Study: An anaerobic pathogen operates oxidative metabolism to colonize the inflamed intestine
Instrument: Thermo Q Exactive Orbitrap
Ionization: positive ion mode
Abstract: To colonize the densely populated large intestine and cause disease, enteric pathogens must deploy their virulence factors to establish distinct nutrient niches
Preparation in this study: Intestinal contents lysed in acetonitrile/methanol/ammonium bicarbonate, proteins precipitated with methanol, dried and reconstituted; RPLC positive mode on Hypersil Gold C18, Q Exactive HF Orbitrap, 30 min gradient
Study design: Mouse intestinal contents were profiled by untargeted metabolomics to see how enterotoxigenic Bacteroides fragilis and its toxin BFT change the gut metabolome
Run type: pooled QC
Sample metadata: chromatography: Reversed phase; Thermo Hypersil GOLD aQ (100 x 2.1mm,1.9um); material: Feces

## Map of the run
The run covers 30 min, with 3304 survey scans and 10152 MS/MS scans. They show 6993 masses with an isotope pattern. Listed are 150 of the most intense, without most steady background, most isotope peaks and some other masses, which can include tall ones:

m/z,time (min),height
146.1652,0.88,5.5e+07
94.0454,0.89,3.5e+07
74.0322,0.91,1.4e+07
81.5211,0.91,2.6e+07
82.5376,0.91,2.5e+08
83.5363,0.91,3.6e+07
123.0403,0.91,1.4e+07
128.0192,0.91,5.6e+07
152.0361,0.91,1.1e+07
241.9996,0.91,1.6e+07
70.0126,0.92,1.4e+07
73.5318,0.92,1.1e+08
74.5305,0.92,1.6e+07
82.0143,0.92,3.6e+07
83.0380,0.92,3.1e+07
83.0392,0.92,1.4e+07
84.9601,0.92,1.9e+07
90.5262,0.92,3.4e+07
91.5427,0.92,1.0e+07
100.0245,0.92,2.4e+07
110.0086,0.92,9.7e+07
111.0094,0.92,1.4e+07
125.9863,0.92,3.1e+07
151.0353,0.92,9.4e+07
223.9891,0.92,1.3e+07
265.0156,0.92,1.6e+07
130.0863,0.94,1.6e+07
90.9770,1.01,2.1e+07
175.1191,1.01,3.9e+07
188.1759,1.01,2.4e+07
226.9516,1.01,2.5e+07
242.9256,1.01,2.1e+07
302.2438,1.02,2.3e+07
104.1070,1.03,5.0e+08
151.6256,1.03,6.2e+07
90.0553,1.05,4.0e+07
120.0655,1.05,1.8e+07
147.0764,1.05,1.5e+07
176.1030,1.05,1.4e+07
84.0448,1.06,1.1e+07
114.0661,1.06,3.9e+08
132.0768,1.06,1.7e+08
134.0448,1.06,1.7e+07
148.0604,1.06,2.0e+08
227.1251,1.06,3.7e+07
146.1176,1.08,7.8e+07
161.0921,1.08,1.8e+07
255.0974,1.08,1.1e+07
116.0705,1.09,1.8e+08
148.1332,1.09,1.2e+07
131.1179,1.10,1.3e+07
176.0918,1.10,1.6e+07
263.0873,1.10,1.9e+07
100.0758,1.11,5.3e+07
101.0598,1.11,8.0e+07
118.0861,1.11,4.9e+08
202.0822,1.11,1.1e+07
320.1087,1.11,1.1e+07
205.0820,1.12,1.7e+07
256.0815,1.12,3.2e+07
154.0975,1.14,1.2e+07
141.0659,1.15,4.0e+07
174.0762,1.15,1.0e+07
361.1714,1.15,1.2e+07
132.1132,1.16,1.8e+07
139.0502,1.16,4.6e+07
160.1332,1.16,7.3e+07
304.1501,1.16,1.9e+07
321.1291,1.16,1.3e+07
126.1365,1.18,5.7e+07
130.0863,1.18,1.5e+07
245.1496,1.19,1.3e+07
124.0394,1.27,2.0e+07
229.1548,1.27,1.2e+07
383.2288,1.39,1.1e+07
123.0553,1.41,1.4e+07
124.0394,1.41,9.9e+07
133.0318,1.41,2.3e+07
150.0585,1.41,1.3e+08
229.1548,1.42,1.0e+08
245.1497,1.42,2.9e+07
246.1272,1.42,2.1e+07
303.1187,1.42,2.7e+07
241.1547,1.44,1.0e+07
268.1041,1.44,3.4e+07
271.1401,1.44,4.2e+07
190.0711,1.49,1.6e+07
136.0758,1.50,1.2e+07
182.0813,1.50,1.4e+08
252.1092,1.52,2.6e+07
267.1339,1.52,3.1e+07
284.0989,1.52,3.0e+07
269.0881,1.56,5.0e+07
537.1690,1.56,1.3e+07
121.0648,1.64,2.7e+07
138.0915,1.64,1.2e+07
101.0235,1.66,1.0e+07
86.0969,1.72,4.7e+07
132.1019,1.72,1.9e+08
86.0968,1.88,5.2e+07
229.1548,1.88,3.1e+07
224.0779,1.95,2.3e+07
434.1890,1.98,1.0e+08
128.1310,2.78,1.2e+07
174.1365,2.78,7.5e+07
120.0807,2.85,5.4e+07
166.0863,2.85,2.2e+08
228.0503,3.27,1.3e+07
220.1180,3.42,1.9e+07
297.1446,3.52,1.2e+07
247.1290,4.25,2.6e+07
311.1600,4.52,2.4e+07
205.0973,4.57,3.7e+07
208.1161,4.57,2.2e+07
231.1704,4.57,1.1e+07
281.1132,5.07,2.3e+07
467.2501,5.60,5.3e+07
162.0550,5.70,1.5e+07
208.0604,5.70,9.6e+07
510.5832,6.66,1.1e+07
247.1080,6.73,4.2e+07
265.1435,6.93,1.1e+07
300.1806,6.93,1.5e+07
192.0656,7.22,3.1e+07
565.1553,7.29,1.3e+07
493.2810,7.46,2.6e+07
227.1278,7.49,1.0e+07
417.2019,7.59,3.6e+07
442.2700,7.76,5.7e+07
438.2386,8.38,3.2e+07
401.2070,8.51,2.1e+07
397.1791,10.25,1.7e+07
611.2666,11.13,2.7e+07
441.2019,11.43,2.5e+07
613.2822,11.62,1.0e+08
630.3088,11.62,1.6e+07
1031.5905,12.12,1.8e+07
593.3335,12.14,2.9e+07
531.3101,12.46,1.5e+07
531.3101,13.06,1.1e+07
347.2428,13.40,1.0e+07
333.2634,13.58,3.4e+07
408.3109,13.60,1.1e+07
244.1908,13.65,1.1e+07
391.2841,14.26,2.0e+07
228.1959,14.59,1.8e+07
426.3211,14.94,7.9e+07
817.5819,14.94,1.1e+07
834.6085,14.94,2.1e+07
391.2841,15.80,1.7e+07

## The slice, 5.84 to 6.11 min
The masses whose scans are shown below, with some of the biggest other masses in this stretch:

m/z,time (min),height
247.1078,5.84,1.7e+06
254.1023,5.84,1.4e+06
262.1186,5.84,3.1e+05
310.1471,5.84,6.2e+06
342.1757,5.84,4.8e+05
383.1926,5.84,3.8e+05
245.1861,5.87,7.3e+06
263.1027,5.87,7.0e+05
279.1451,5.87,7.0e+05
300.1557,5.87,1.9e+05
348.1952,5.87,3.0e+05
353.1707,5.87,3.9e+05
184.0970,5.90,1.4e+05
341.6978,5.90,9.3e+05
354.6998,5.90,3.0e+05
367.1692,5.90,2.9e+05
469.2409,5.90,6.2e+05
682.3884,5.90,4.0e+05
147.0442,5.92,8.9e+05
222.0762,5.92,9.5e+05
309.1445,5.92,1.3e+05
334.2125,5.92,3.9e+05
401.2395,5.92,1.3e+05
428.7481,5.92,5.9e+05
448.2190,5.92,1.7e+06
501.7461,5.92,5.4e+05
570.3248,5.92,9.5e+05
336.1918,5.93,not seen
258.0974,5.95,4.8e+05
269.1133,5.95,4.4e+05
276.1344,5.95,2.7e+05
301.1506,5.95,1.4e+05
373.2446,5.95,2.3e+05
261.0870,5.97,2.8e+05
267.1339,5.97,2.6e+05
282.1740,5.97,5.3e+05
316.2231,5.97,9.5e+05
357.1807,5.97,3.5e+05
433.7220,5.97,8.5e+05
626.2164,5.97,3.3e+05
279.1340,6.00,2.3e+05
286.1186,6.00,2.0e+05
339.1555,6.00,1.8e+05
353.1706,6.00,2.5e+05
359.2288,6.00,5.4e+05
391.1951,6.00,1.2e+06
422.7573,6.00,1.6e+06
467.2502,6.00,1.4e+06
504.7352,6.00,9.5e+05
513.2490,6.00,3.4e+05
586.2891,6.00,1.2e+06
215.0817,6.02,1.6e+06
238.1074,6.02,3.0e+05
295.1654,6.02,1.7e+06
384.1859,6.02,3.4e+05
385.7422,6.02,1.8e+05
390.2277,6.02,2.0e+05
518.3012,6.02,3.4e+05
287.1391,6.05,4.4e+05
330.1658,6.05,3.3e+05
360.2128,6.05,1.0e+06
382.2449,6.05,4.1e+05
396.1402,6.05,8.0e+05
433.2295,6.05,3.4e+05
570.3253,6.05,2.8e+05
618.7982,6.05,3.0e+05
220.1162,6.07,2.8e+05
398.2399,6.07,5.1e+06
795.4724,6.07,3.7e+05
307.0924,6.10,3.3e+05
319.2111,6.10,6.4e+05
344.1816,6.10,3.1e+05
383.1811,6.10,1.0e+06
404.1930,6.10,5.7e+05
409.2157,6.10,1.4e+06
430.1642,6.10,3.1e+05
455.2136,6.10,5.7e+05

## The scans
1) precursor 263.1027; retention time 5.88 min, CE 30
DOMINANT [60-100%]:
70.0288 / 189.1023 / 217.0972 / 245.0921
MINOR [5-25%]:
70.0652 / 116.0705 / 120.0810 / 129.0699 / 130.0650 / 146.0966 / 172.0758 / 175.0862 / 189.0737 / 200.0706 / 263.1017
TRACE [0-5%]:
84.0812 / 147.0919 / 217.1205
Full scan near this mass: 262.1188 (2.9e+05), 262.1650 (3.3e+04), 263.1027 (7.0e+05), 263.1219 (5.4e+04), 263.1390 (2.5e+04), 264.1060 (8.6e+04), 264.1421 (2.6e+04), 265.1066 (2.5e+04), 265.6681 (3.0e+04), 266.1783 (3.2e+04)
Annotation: Ion C13H15N2O4+, likely [M+H]+ of C13H14N2O4; structure open. Likely class: Carboxylic acids and derivatives.
Candidates for C13H14N2O4 [M+H]+, with the chance of each: O=C(O)CC1NC(=O)C(Cc2ccccc2)NC1=O 0.24; 2-(3-amino-2,5-dioxopyrrolidin-1-yl)-3-phenylpropanoic acid, NC1CC(=O)N(C(Cc2ccccc2)C(=O)O)C1=O 0.04; 6-amino-3-benzyl-1,4-oxazocane-2,5,8-trione, NC1CC(=O)OC(=O)C(Cc2ccccc2)NC1=O 0.04; 5-benzyl-1-methyl-3,6-dioxopiperazine-2-carboxylic acid, CN1C(=O)C(Cc2ccccc2)NC(=O)C1C(=O)O 0.04; not listed 0.64
Peak assignments: 263.1017 precursor; 245.0921 C13H13N2O3+ (H2O lost); 217.0972 C12H13N2O2+ (CH2O2 lost); 200.0706 C12H10NO2+ (CH5NO2 lost); 189.1023 C11H13N2O+ (C2H2O3 lost); 175.0862 C10H11N2O+ (C3H4O3 lost); 172.0758 C11H10NO+ (C2H5NO3 lost); 147.0919 C9H11N2+; 146.0966 C10H12N+; 130.0650 C9H8N+; 129.0699 C10H9+; 120.0810 C8H10N+; 116.0705 C5H10NO2+; 84.0812 C5H10N+; 70.0652 C4H8N+; 70.0288 C3H4NO+

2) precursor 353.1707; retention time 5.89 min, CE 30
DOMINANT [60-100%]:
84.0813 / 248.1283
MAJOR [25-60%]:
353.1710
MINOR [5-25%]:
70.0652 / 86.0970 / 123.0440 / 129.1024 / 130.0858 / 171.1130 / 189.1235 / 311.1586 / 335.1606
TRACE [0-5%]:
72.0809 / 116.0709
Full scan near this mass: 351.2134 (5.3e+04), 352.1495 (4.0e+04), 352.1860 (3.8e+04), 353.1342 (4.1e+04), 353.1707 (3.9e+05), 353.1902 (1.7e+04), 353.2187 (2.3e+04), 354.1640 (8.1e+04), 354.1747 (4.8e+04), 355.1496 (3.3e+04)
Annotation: Ion C17H25N2O6+, likely [M+H]+ of C17H24N2O6; structure open. Likely class: Carboxylic acids and derivatives.
Candidates for C17H24N2O6 [M+H]+, with the chance of each: CC(=O)NC(CCCCNC(Cc1ccc(O)cc1)C(=O)O)C(=O)O 0.15; CC(=O)NC(CCCCNC(=O)CCc1ccc(O)c(O)c1)C(=O)O (in silico) 0.04; not listed 0.81
Peak assignments: 353.1710 precursor; 335.1606 C17H23N2O5+ (H2O lost); 248.1283 C14H18NO3+; 189.1235 C8H17N2O3+; 171.1130 C8H15N2O2+; 130.0858 C6H12NO2+; 129.1024 C6H13N2O+; 123.0440 C7H7O2+; 116.0709 C5H10NO2+; 86.0970 C5H12N+; 84.0813 C5H10N+; 72.0809 C4H10N+; 70.0652 C4H8N+

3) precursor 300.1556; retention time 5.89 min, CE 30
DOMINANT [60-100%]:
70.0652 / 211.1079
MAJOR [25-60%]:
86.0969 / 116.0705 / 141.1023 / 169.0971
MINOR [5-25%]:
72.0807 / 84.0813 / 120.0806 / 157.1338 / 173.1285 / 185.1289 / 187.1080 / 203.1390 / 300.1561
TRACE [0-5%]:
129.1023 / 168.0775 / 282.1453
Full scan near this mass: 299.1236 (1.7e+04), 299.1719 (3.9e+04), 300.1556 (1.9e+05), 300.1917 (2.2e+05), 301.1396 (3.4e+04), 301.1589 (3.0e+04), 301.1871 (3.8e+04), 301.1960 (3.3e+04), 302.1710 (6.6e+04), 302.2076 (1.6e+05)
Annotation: The ion is C13H22N3O5+. Another ion of the same compound would help confirm this.
Peak assignments: 300.1561 precursor; 282.1453 C13H20N3O4+ (H2O lost); 211.1079 C10H15N2O3+ (C3H7NO2 lost); 203.1390 C9H19N2O3+ (C4H3NO2 lost); 187.1080 C8H15N2O3+; 185.1289 C9H17N2O2+; 173.1285 C8H17N2O2+; 169.0971 C8H13N2O2+; 168.0775 C7H10N3O2+; 157.1338 C8H17N2O+; 141.1023 C7H13N2O+; 129.1023 C6H13N2O+; 120.0806 C8H10N+; 116.0705 C5H10NO2+; 86.0969 C5H12N+; 84.0813 C5H10N+; 72.0807 C4H10N+; 70.0652 C4H8N+

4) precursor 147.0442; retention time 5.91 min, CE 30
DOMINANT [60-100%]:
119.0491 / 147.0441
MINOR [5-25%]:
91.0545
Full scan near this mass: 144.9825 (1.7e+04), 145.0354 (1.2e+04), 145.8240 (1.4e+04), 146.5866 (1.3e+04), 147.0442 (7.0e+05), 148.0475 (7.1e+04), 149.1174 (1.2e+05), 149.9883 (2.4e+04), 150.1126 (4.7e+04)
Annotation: The ion is C9H7O2+. Possibly formed in the source.
Peak assignments: 147.0441 precursor; 119.0491 C8H7O+ (CO lost); 91.0545 C7H7+ (C2O2 lost)

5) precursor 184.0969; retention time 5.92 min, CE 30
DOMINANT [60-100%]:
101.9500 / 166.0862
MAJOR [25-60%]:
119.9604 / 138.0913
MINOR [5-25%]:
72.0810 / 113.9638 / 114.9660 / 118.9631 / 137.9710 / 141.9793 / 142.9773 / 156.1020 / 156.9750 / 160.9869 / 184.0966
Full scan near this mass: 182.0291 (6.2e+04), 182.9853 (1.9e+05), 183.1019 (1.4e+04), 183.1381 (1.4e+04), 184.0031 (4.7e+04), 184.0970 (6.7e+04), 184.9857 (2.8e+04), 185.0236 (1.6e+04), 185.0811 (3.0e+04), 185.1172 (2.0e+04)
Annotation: The ion is C9H14NO3+. Much of the strong signal is not assigned to this ion.

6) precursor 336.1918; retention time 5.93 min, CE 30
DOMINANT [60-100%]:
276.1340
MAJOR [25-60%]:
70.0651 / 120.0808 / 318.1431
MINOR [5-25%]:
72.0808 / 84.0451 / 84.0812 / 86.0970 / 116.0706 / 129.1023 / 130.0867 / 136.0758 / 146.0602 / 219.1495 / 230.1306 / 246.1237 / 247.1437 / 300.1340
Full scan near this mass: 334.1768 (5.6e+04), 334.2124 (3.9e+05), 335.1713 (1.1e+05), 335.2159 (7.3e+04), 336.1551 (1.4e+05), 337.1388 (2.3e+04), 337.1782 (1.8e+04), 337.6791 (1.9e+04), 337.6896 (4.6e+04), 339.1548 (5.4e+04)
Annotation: [M+CH3CN+H]+ of C15H22N2O4; a weak lead is H-Tyr-Leu-OH, CC(C)CC(NC(=O)C(N)Cc1ccc(O)cc1)C(=O)O or something close to it. Another ion of the same compound would help confirm this.
Peak assignments: 276.1340 C14H18N3O3+ (C3H8O lost); 247.1437 C14H19N2O2+ (C3H7NO2 lost); 246.1237 C13H16N3O2+ (C4H10O2 lost); 230.1306 C15H18O2+•; 219.1495 C13H19N2O+; 146.0602 C9H8NO+; 136.0758 C8H10NO+; 130.0867 C6H12NO2+; 129.1023 C6H13N2O+; 120.0808 C8H10N+; 116.0706 C5H10NO2+; 86.0970 C5H12N+; 84.0812 C5H10N+; 84.0451 C4H6NO+; 72.0808 C4H10N+; 70.0651 C4H8N+

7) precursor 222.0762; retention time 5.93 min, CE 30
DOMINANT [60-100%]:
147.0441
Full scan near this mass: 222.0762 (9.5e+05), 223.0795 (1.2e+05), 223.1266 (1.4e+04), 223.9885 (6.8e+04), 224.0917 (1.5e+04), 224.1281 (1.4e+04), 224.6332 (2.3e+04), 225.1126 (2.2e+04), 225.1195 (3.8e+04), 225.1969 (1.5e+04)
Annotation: The ion is C11H12NO4+. Likely class: Carboxylic acids and derivatives.
Peak assignments: 147.0441 C9H7O2+ (C2H5NO2 lost)

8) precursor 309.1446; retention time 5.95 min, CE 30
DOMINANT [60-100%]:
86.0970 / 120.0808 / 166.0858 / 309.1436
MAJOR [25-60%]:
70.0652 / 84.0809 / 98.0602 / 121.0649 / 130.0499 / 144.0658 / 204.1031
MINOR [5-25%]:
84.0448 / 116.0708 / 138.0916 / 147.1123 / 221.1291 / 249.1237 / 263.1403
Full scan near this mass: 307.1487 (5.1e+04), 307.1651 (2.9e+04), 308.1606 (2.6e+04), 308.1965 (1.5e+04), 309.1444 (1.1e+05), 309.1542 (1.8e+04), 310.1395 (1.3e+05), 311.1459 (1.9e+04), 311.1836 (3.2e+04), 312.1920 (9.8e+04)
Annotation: Ion C15H21N2O5+, likely [M+H]+ of C15H20N2O5; structure open. Likely class: Carboxylic acids and derivatives.
Candidates for C15H20N2O5 [M+H]+, with the chance of each: CNC(CCC(=O)NC(Cc1ccccc1)C(=O)O)C(=O)O (in silico) 0.17; not listed 0.83
Peak assignments: 309.1436 precursor; 249.1237 C13H17N2O3+ (C2H4O2 lost); 221.1291 C12H17N2O2+ (C3H4O3 lost); 166.0858 C9H12NO2+; 147.1123 C6H15N2O2+; 144.0658 C6H10NO3+; 138.0916 C8H12NO+; 130.0499 C5H8NO3+; 121.0649 C8H9O+; 120.0808 C8H10N+; 116.0708 C5H10NO2+; 98.0602 C5H8NO+; 86.0970 C5H12N+; 84.0809 C5H10N+; 84.0448 C4H6NO+; 70.0652 C4H8N+

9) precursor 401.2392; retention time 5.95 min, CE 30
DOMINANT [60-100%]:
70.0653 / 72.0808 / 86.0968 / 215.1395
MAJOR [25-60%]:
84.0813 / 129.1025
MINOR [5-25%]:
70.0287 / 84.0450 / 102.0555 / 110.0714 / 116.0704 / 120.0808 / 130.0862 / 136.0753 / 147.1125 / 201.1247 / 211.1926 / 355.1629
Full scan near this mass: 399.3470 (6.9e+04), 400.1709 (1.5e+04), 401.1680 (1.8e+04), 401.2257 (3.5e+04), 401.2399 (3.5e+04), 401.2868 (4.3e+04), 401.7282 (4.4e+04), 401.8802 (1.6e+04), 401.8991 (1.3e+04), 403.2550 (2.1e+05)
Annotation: Ion C18H33N4O6+, likely [M+H]+ of C18H32N4O6; structure open.
Peak assignments: 215.1395 C10H19N2O3+; 211.1926 C11H23N4+; 147.1125 C6H15N2O2+; 136.0753 C8H10NO+; 130.0862 C6H12NO2+; 129.1025 C6H13N2O+; 120.0808 C8H10N+; 116.0704 C5H10NO2+; 110.0714 C5H8N3+; 102.0555 C4H8NO2+; 86.0968 C5H12N+; 84.0813 C5H10N+; 84.0450 C4H6NO+; 72.0808 C4H10N+; 70.0653 C4H8N+; 70.0287 C3H4NO+

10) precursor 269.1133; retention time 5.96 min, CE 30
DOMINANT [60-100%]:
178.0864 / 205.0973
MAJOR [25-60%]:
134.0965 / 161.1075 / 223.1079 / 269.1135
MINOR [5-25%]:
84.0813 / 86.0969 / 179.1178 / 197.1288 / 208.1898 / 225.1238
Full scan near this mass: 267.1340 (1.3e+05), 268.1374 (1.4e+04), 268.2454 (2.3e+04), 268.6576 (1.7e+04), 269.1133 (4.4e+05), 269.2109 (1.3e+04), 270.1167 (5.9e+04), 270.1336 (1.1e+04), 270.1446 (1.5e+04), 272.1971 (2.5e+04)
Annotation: Ion C12H17N2O5+, likely [M+H]+ of C12H16N2O5; structure open. Likely class: Carboxylic acids and derivatives.
Candidates for C12H16N2O5 [M+H]+, with the chance of each: NC(CCCCn1c(C=O)ccc1C(=O)O)C(=O)O (in silico) 0.18; not listed 0.82
Peak assignments: 269.1135 precursor; 225.1238 C11H17N2O3+ (CO2 lost); 223.1079 C11H15N2O3+ (CH2O2 lost); 205.0973 C11H13N2O2+ (CH2O2 + H2O lost); 197.1288 C10H17N2O2+ (C2O3 lost); 179.1178 C10H15N2O+ (C2H2O4 lost); 178.0864 C10H12NO2+ (C2H5NO3 lost); 161.1075 C10H13N2+; 134.0965 C9H12N+; 86.0969 C5H12N+; 84.0813 C5H10N+

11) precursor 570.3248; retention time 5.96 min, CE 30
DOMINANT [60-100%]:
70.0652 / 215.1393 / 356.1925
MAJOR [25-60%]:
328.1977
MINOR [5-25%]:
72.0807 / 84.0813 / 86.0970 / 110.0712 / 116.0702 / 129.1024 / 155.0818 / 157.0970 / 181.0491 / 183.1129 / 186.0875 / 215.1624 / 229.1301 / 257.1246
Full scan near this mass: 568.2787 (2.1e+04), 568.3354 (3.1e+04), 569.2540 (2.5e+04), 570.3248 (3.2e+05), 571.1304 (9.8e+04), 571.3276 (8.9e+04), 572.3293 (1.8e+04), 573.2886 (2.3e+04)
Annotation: Ion C25H44N7O8+, likely [M+H]+ of C25H43N7O8; structure open. Likely class: Polypeptides.
Candidates for C25H43N7O8 [M+H]+, with the chance of each: CC(N)C(=O)NCC(=O)NCC(=O)NC(C)C(=O)NC(C(=O)N1CCCC1C(=O)NC(C(=O)O)C(C)C)C(C)C (in silico) 0.07; CC(NC(=O)CN)C(=O)NCC(=O)NC(C)C(=O)NC(C(=O)N1CCCC1C(=O)NC(C(=O)O)C(C)C)C(C)C (in silico) 0.03; not listed 0.90
Peak assignments: 356.1925 C15H26N5O5+; 257.1246 C10H17N4O4+; 229.1301 C9H17N4O3+; 215.1624 C8H19N6O+; 215.1393 C10H19N2O3+; 186.0875 C7H12N3O3+; 183.1129 C9H15N2O2+; 181.0491 C9H9O4+; 157.0970 C7H13N2O2+; 155.0818 C7H11N2O2+; 129.1024 C6H13N2O+; 116.0702 C5H10NO2+; 110.0712 C5H8N3+; 86.0970 C5H12N+; 84.0813 C5H10N+; 72.0807 C4H10N+; 70.0652 C4H8N+

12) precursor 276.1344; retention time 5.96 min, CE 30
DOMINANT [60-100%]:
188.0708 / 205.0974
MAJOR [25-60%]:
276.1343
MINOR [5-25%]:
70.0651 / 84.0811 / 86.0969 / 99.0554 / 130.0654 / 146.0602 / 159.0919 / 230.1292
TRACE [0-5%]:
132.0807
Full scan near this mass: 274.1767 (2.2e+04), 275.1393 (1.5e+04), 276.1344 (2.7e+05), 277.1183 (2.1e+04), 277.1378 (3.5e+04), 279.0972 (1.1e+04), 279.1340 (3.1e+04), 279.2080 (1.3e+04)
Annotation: The ion is C14H18N3O3+. Likely class: Carboxylic acids and derivatives.
Peak assignments: 276.1343 precursor; 230.1292 C13H16N3O+ (CH2O2 lost); 205.0974 C11H13N2O2+ (C3H5NO lost); 188.0708 C11H10NO2+ (C3H8N2O lost); 159.0919 C10H11N2+; 146.0602 C9H8NO+; 132.0807 C9H10N+; 130.0654 C9H8N+; 99.0554 C4H7N2O+; 86.0969 C5H12N+; 84.0811 C5H10N+; 70.0651 C4H8N+

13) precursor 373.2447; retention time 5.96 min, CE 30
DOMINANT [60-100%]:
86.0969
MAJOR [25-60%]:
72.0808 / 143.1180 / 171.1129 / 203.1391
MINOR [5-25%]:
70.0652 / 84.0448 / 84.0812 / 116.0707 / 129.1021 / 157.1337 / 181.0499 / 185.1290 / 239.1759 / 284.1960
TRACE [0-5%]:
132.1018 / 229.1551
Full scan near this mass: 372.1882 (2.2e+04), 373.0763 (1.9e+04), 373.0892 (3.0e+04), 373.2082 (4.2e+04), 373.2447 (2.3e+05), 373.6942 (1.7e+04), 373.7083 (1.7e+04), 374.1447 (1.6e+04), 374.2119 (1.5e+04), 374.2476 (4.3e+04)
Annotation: Ion C17H33N4O5+, likely [M+H]+ of C17H32N4O5; structure open. Likely class: Polypeptides.
Candidates for C17H32N4O5 [M+H]+, with the chance of each: CCC(C)C(NC(=O)C(C)NC(=O)C(N)C(C)C)C(=O)NC(C)C(=O)O 0.08; CCC(C)C(NC(=O)C(NC(=O)C(C)N)C(C)C)C(=O)NC(C)C(=O)O 0.06; CCC(C)C(NC(=O)CN)C(=O)NC(CC(C)C)C(=O)NC(C)C(=O)O 0.05; not listed 0.81
Peak assignments: 239.1759 C13H23N2O2+; 229.1551 C11H21N2O3+; 203.1391 C9H19N2O3+; 185.1290 C9H17N2O2+; 181.0499 C9H9O4+; 171.1129 C8H15N2O2+; 157.1337 C8H17N2O+; 143.1180 C7H15N2O+; 132.1018 C6H14NO2+; 129.1021 C6H13N2O+; 116.0707 C5H10NO2+; 86.0969 C5H12N+; 84.0812 C5H10N+; 84.0448 C4H6NO+; 72.0808 C4H10N+; 70.0652 C4H8N+

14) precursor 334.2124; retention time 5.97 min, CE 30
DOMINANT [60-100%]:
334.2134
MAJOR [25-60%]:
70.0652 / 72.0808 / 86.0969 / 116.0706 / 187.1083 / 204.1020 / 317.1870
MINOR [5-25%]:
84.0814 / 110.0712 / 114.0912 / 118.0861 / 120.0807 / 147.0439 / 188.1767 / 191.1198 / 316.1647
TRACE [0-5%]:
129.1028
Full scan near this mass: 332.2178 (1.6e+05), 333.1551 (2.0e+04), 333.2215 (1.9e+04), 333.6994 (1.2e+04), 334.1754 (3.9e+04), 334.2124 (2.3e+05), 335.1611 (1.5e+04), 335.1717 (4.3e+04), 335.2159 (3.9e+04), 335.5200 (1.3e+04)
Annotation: Ion C18H28N3O3+, likely [M+H]+ of C18H27N3O3; structure open.
Candidates for C18H27N3O3 [M+H]+, with the chance of each: CC(=O)NCCCCNCCCNC(=O)C=Cc1ccc(O)cc1 (in silico) 0.12; CC(=O)NCCCNCCCCNC(=O)C=Cc1ccc(O)cc1 (in silico) 0.08; not listed 0.80
Peak assignments: 334.2134 precursor; 317.1870 C18H25N2O3+ (NH3 lost); 204.1020 C12H14NO2+; 188.1767 C9H22N3O+; 187.1083 C8H15N2O3+; 147.0439 C9H7O2+; 129.1028 C6H13N2O+; 120.0807 C8H10N+; 118.0861 C5H12NO2+; 116.0706 C5H10NO2+; 114.0912 C6H12NO+; 110.0712 C5H8N3+; 86.0969 C5H12N+; 84.0814 C5H10N+; 72.0808 C4H10N+; 70.0652 C4H8N+

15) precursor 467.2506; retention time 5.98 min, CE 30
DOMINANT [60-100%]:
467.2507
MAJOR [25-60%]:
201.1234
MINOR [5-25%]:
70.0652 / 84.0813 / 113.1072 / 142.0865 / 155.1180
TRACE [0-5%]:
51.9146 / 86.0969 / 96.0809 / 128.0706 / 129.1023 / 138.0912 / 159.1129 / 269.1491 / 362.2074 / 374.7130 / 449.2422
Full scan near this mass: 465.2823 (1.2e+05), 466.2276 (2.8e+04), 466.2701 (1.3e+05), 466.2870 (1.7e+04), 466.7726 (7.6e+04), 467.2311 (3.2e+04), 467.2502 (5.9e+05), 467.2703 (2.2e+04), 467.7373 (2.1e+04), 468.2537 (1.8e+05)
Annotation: Best ion formula, uncertain: C22H35N4O7+. The call may need more than this one scan.
Candidates for C22H34N4O7 [M+H]+, with the chance of each: CC(C)CC(NC(=O)C(NC(=O)C(N)Cc1ccccc1)C(C)O)C(=O)NC(CO)C(=O)O (in silico) 0.07; CCC(C)C(NC(=O)C(NC(=O)C(N)Cc1ccccc1)C(C)O)C(=O)NC(CO)C(=O)O (in silico) 0.03; not listed 0.90
Peak assignments: 467.2507 precursor; 362.2074 C19H28N3O4+; 269.1491 C13H21N2O4+; 201.1234 C9H17N2O3+; 159.1129 C7H15N2O2+; 155.1180 C8H15N2O+; 142.0865 C7H12NO2+; 138.0912 C8H12NO+; 129.1023 C6H13N2O+; 128.0706 C6H10NO2+; 113.1072 C6H13N2+; 96.0809 C6H10N+; 86.0969 C5H12N+; 84.0813 C5H10N+; 70.0652 C4H8N+

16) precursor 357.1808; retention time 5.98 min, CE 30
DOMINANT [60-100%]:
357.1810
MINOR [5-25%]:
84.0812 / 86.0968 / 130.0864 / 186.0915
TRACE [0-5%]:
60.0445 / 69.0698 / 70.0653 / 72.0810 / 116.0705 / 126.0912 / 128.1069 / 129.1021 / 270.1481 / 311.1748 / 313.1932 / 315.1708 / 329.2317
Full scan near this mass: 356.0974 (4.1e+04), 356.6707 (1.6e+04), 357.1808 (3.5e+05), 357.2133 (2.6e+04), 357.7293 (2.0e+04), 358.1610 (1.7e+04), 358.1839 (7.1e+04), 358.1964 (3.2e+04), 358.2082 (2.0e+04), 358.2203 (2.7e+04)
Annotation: Best ion formula, uncertain: C20H25N2O4+.
Candidates for C20H24N2O4 [M+H]+, with the chance of each: Cc1coc2c(O)cc3c(c12)OC1(N2CCCCC2)C(=O)NCCCC31 0.11; not listed 0.89
Peak assignments: 357.1810 precursor; 315.1708 C18H23N2O3+ (C2H2O lost); 311.1748 C19H23N2O2+ (CH2O2 lost); 186.0915 C12H12NO+; 130.0864 C6H12NO2+; 129.1021 C6H13N2O+; 128.1069 C7H14NO+; 126.0912 C7H12NO+; 116.0705 C5H10NO2+; 86.0968 C5H12N+; 84.0812 C5H10N+; 72.0810 C4H10N+; 70.0653 C4H8N+; 69.0698 C5H9+; 60.0445 C2H6NO+

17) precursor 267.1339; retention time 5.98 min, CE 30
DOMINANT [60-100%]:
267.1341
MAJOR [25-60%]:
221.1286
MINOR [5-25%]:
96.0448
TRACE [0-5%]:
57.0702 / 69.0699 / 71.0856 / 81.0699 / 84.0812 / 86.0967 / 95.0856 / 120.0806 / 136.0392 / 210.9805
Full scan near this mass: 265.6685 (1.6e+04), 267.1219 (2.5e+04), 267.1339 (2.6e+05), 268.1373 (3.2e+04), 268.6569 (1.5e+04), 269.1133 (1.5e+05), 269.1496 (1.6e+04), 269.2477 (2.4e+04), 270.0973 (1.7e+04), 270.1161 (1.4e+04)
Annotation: Ion C13H19N2O4+, likely [M+H]+ of C13H18N2O4; structure open. Likely class: Carboxylic acids and derivatives.
Candidates for C13H18N2O4 [M+H]+, with the chance of each: 4-methyl-2-[(2-pyridin-3-yloxyacetyl)amino]pentanoic acid, CC(C)CC(NC(=O)COc1cccnc1)C(=O)O 0.24; not listed 0.76
Peak assignments: 267.1341 precursor; 221.1286 C12H17N2O2+ (CH2O2 lost); 136.0392 C7H6NO2+; 120.0806 C8H10N+; 96.0448 C5H6NO+; 95.0856 C7H11+; 86.0967 C5H12N+; 84.0812 C5H10N+; 81.0699 C6H9+; 71.0856 C5H11+; 69.0699 C5H9+; 57.0702 C4H9+

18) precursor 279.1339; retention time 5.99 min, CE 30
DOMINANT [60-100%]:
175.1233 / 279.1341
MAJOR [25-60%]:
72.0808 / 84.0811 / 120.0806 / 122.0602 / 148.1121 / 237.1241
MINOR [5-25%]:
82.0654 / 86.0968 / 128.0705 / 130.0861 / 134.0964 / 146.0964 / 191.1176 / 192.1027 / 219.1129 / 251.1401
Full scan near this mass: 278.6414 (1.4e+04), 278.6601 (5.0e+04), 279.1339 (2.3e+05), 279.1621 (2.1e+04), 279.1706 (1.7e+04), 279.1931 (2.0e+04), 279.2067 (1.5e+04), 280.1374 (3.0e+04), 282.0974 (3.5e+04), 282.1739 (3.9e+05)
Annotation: Best ion formula, uncertain: C14H19N2O4+.
Peak assignments: 279.1341 precursor; 251.1401 C13H19N2O3+ (CO lost); 237.1241 C12H17N2O3+ (C2H2O lost); 219.1129 C12H15N2O2+ (C2H4O2 lost); 192.1027 C11H14NO2+ (C3H5NO2 lost); 191.1176 C11H15N2O+ (C3H4O3 lost); 175.1233 C11H15N2+; 148.1121 C10H14N+; 146.0964 C10H12N+; 134.0964 C9H12N+; 130.0861 C6H12NO2+; 128.0705 C6H10NO2+; 122.0602 C7H8NO+; 120.0806 C8H10N+; 86.0968 C5H12N+; 84.0811 C5H10N+; 82.0654 C5H8N+; 72.0808 C4H10N+

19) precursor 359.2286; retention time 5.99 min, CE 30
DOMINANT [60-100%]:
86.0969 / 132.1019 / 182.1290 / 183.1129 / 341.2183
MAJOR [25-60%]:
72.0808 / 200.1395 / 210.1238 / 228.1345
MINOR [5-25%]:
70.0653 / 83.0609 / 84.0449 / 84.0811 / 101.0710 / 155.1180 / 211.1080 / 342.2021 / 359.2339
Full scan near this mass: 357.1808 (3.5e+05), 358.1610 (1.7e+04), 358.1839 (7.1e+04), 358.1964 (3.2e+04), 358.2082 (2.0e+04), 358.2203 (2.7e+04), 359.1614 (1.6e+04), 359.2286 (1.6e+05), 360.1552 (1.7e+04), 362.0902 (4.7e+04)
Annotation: [M+H]+ of C16H30N4O5; a weak lead is Gln-Val-Leu, CC(C)CC(NC(=O)C(NC(=O)C(N)CCC(N)=O)C(C)C)C(=O)O or something close to it.
Candidates for C16H30N4O5 [M+H]+, with the chance of each: Gln-Val-Leu, CC(C)CC(NC(=O)C(NC(=O)C(N)CCC(N)=O)C(C)C)C(=O)O 0.33; Gln-Val-Ile, CCC(C)C(NC(=O)C(NC(=O)C(N)CCC(N)=O)C(C)C)C(=O)O 0.12; not listed 0.55
Peak assignments: 342.2021 C16H28N3O5+ (NH3 lost); 341.2183 C16H29N4O4+ (H2O lost); 228.1345 C10H18N3O3+; 211.1080 C10H15N2O3+; 210.1238 C10H16N3O2+; 200.1395 C9H18N3O2+; 183.1129 C9H15N2O2+; 182.1290 C9H16N3O+; 155.1180 C8H15N2O+; 132.1019 C6H14NO2+; 101.0710 C4H9N2O+; 86.0969 C5H12N+; 84.0811 C5H10N+; 84.0449 C4H6NO+; 83.0609 C4H7N2+; 72.0808 C4H10N+; 70.0653 C4H8N+

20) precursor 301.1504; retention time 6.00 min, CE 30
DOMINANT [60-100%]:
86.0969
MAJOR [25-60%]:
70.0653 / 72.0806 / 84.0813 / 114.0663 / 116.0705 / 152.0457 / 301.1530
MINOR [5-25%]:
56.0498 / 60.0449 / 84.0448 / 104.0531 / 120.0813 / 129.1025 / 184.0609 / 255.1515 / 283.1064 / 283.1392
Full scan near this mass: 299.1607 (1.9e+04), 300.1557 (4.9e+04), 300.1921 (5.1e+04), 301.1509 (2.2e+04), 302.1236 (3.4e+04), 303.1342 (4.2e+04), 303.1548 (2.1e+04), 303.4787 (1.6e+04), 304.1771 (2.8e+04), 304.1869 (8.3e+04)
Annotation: Best ion formula, uncertain: C12H21N4O5+.
Peak assignments: 301.1530 precursor; 184.0609 C8H10NO4+; 152.0457 C6H6N3O2+; 129.1025 C6H13N2O+; 120.0813 C8H10N+; 116.0705 C5H10NO2+; 114.0663 C4H8N3O+; 86.0969 C5H12N+; 84.0813 C5H10N+; 84.0448 C4H6NO+; 72.0806 C4H10N+; 70.0653 C4H8N+; 60.0449 C2H6NO+; 56.0498 C3H6N+

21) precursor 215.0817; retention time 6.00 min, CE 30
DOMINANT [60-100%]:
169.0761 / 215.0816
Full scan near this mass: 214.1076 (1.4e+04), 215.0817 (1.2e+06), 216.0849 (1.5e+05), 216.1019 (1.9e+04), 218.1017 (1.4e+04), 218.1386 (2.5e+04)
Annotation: Ion C12H11N2O2+, likely [M+H]+ of C12H10N2O2; structure open.
Candidates for C12H10N2O2 [M+H]+, with the chance of each: 4,9-dihydro-3H-pyrido[3,4-b]indole-3-carboxylic acid, O=C(O)C1Cc2c([nH]c3ccccc23)C=N1 0.32; not listed 0.68
Peak assignments: 215.0816 precursor; 169.0761 C11H9N2+ (CH2O2 lost)

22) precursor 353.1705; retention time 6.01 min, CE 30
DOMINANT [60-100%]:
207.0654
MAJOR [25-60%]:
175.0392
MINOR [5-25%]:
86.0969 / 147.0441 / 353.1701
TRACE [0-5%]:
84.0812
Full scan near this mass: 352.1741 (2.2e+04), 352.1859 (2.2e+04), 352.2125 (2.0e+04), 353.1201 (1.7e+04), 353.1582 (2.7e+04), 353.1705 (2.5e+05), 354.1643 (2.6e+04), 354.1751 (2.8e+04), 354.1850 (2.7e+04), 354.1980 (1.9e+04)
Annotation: Ion C17H25N2O6+, likely [M+H]+ of C17H24N2O6; structure open.
Candidates for C17H24N2O6 [M+H]+, with the chance of each: COc1cc(C=CC(=O)NCCCCC(N)C(=O)O)cc(OC)c1O (in silico) 0.09; COc1cc(C=CC(=O)NC(CCCCN)C(=O)O)cc(OC)c1O (in silico) 0.05; not listed 0.86
Peak assignments: 353.1701 precursor; 207.0654 C11H11O4+; 175.0392 C10H7O3+; 147.0441 C9H7O2+; 86.0969 C5H12N+; 84.0812 C5H10N+

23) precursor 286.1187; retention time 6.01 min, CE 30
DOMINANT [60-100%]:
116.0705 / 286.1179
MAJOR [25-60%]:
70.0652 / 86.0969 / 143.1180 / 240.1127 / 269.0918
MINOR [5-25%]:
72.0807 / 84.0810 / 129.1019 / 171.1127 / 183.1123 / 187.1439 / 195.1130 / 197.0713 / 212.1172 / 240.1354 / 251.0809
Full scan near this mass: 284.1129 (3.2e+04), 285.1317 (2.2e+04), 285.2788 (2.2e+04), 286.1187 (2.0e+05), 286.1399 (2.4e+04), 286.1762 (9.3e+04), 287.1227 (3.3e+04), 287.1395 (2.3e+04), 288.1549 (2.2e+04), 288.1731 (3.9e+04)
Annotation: Best ion formula, uncertain: C15H16N3O3+.
Peak assignments: 286.1179 precursor; 269.0918 C15H13N2O3+ (NH3 lost); 251.0809 C15H11N2O2+ (H2O + NH3 lost); 240.1127 C14H14N3O+ (CH2O2 lost); 197.0713 C12H9N2O+ (C3H7NO2 lost); 116.0705 C5H10NO2+; 84.0810 C5H10N+; 72.0807 C4H10N+; 70.0652 C4H8N+

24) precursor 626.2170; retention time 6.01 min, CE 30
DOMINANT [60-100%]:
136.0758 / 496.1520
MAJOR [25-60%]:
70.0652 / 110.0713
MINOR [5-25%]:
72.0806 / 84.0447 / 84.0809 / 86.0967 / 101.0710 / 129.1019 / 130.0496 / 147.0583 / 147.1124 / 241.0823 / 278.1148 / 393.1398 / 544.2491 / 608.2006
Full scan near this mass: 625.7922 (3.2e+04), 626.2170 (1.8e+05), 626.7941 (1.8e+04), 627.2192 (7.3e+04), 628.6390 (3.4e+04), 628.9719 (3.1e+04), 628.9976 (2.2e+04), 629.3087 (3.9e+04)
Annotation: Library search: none. Tentative formulas, best first: C31H36N3O9S+ 0.13. Low-mass fragments fit 136.0758 C8H10NO+, 130.0496 C5H8NO3+, 129.1019 C6H13N2O+, 110.0713 C5H8N3+, 101.0710 C4H9N2O+, 86.0967 C5H12N+, 84.0809 C5H10N+, 84.0447 C4H6NO+, 72.0806 C4H10N+, 70.0652 C4H8N+. Possible markers: 136.0758 (tyrosine immonium), 110.0713 (histidine immonium), 86.0967 (leucine or isoleucine immonium).

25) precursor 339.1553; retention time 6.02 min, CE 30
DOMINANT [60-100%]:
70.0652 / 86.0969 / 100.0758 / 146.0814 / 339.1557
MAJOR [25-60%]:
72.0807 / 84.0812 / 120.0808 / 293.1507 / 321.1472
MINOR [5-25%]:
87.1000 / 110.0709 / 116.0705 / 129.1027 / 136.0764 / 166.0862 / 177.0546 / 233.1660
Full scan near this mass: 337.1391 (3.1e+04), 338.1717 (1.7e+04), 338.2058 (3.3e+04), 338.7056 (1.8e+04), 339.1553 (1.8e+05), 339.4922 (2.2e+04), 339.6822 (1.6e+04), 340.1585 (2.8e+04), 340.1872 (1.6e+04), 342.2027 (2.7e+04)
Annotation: Ion C16H23N2O6+, likely [M+H]+ of C16H22N2O6; structure open. Likely class: Carboxylic acids and derivatives.
Peak assignments: 339.1557 precursor; 293.1507 C15H21N2O4+ (CH2O2 lost); 233.1660 C14H21N2O+; 177.0546 C10H9O3+; 166.0862 C9H12NO2+; 146.0814 C6H12NO3+; 136.0764 C8H10NO+; 129.1027 C6H13N2O+; 120.0808 C8H10N+; 116.0705 C5H10NO2+; 100.0758 C5H10NO+; 86.0969 C5H12N+; 84.0812 C5H10N+; 72.0807 C4H10N+; 70.0652 C4H8N+

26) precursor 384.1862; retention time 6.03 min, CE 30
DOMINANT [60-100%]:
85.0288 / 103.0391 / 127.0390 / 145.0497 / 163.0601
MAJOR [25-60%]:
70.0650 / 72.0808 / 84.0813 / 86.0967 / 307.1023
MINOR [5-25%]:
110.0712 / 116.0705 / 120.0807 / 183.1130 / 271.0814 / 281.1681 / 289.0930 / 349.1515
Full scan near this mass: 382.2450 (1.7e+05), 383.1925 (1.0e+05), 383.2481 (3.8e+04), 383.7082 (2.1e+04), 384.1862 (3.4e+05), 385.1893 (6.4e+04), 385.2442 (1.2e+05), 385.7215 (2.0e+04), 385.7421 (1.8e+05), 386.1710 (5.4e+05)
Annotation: The ion is C15H30NO10+. Likely class: Saccharolipids.
Peak assignments: 307.1023 C12H19O9+; 289.0930 C12H17O8+; 271.0814 C12H15O7+; 163.0601 C6H11O5+; 145.0497 C6H9O4+; 127.0390 C6H7O3+; 103.0391 C4H7O3+; 85.0288 C4H5O2+

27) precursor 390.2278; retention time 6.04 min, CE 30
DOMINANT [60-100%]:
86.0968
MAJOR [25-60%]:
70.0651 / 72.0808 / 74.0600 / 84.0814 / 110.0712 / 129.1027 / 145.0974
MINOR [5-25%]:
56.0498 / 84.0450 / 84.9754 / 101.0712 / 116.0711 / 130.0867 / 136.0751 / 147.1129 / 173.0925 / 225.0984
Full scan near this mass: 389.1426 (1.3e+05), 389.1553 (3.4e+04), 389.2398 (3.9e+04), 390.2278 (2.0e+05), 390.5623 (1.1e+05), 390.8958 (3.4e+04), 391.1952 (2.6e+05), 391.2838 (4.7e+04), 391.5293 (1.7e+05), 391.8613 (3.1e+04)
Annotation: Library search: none. No formula scored well. Low-mass fragments fit 173.0925 C7H13N2O3+, 147.1129 C6H15N2O2+, 145.0974 C6H13N2O2+, 130.0867 C6H12NO2+, 129.1027 C6H13N2O+, 116.0711 C5H10NO2+, 110.0712 C5H8N3+, 101.0712 C4H9N2O+, 86.0968 C5H12N+, 84.0814 C5H10N+, 84.0450 C4H6NO+, 74.0600 C3H8NO+, 72.0808 C4H10N+, 70.0651 C4H8N+, 56.0498 C3H6N+. Possible markers: 110.0712 (histidine immonium), 86.0968 (leucine or isoleucine immonium), 84.0814 (lysine or pipecolate immonium).

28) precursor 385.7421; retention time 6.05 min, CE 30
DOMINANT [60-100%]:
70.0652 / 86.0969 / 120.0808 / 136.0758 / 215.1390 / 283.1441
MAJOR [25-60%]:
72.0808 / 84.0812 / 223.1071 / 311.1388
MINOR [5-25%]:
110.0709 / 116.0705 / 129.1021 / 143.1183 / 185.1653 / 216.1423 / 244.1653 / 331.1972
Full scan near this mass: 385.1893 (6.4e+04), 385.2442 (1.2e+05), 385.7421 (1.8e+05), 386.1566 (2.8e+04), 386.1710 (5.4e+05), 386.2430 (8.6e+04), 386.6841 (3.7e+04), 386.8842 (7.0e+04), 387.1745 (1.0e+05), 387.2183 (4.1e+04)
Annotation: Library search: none. No formula scored well. Low-mass fragments fit 143.1183 C7H15N2O+, 136.0758 C8H10NO+, 129.1021 C6H13N2O+, 120.0808 C8H10N+, 116.0705 C5H10NO2+, 110.0709 C5H8N3+, 86.0969 C5H12N+, 84.0812 C5H10N+, 72.0808 C4H10N+, 70.0652 C4H8N+. Possible markers: 136.0758 (tyrosine immonium), 120.0808 (phenylalanine immonium), 86.0969 (leucine or isoleucine immonium). The spectrum may be mixed.

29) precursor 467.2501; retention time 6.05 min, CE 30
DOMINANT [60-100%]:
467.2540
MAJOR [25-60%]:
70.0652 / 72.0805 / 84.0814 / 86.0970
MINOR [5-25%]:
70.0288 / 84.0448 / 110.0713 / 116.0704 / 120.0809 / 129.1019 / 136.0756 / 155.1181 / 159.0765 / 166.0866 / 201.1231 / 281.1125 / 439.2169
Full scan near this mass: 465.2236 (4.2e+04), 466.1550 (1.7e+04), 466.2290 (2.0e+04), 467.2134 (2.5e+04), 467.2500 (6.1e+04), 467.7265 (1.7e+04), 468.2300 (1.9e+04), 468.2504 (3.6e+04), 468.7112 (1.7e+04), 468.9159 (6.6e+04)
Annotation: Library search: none. No formula scored well. Low-mass fragments fit 166.0866 C9H12NO2+, 159.0765 C6H11N2O3+, 155.1181 C8H15N2O+, 136.0756 C8H10NO+, 129.1019 C6H13N2O+, 120.0809 C8H10N+, 116.0704 C5H10NO2+, 110.0713 C5H8N3+, 86.0970 C5H12N+, 84.0448 C4H6NO+, 72.0805 C4H10N+, 70.0652 C4H8N+, 70.0288 C3H4NO+. Possible markers: 136.0756 (tyrosine immonium), 120.0809 (phenylalanine immonium), 110.0713 (histidine immonium).

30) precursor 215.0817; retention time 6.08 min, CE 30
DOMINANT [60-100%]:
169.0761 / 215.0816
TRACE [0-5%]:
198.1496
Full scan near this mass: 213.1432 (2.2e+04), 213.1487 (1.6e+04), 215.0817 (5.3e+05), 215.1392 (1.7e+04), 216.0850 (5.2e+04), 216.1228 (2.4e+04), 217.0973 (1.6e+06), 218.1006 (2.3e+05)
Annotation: Ion C12H11N2O2+, likely [M+H]+ of C12H10N2O2; structure open.
Candidates for C12H10N2O2 [M+H]+, with the chance of each: 4,9-dihydro-3H-pyrido[3,4-b]indole-3-carboxylic acid, O=C(O)C1Cc2c([nH]c3ccccc23)C=N1 0.18; O=C(O)C1=C2N=c3ccccc3=C2CCN1 (in silico) 0.03; not listed 0.79
Peak assignments: 215.0816 precursor; 169.0761 C11H9N2+ (CH2O2 lost)

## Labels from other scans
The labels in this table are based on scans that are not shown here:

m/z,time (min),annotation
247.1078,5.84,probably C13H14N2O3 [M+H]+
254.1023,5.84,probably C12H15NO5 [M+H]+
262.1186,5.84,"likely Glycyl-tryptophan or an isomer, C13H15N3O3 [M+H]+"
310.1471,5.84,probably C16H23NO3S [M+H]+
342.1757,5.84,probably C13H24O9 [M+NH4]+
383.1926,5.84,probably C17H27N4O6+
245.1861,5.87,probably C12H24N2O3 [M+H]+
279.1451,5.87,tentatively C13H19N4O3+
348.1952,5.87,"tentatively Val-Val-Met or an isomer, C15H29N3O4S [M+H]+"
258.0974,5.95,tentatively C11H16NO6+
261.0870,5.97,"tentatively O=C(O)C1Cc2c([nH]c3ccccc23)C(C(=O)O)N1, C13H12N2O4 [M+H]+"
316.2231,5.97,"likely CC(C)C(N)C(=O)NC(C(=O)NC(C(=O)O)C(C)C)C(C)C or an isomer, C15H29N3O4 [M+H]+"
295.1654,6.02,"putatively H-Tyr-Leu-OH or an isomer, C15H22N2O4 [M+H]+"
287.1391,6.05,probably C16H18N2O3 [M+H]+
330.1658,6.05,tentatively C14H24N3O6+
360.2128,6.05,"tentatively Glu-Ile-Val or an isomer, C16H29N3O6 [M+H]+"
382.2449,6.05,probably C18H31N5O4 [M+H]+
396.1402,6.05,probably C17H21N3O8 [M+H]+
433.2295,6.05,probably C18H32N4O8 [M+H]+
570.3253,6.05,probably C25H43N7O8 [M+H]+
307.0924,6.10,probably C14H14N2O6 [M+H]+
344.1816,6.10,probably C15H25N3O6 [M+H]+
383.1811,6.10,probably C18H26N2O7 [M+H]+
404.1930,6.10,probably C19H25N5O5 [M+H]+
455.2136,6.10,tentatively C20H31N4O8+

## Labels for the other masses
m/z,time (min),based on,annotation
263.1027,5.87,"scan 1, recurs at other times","probably C13H14N2O4 [M+H]+ (perhaps background, or a peak's tail)"
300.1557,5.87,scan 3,probably C13H22N3O5+
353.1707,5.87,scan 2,probably C17H24N2O6 [M+H]+
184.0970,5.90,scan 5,probably C9H14NO3+ (the spectrum may be mixed)
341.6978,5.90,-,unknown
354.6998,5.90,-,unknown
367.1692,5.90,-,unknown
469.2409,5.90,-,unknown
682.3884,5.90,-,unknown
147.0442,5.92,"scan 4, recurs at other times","C9H7O2+ (perhaps background, or a peak's tail)"
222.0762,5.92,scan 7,C11H12NO4+
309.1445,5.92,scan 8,probably C15H20N2O5 [M+H]+
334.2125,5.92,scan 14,probably C18H27N3O3 [M+H]+
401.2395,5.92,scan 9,probably C18H32N4O6 [M+H]+
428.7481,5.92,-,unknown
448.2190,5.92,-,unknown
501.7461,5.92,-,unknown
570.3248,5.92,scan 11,probably C25H43N7O8 [M+H]+
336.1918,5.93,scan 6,"tentatively H-Tyr-Leu-OH or an isomer, C15H22N2O4 [M+CH3CN+H]+ (not in the survey scan, so doubtful)"
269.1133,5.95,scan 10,probably C12H16N2O5 [M+H]+
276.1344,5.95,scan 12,C14H18N3O3+
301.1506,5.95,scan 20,tentatively C12H21N4O5+
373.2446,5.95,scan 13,probably C17H32N4O5 [M+H]+
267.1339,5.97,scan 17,probably C13H18N2O4 [M+H]+
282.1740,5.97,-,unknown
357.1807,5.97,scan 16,tentatively C20H25N2O4+
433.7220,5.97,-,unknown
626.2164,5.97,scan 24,unknown
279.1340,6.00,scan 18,tentatively C14H19N2O4+
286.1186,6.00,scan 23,tentatively C15H16N3O3+
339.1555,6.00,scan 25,probably C16H22N2O6 [M+H]+
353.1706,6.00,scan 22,probably C17H24N2O6 [M+H]+
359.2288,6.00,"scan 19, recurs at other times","tentatively Gln-Val-Leu or an isomer, C16H30N4O5 [M+H]+ (perhaps background, or a peak's tail)"
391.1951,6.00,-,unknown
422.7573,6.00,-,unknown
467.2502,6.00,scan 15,tentatively C22H35N4O7+
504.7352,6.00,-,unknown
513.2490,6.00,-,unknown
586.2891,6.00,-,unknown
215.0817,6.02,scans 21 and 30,probably C12H10N2O2 [M+H]+
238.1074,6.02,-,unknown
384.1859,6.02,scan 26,C15H30NO10+
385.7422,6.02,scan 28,unknown
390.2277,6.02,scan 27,unknown
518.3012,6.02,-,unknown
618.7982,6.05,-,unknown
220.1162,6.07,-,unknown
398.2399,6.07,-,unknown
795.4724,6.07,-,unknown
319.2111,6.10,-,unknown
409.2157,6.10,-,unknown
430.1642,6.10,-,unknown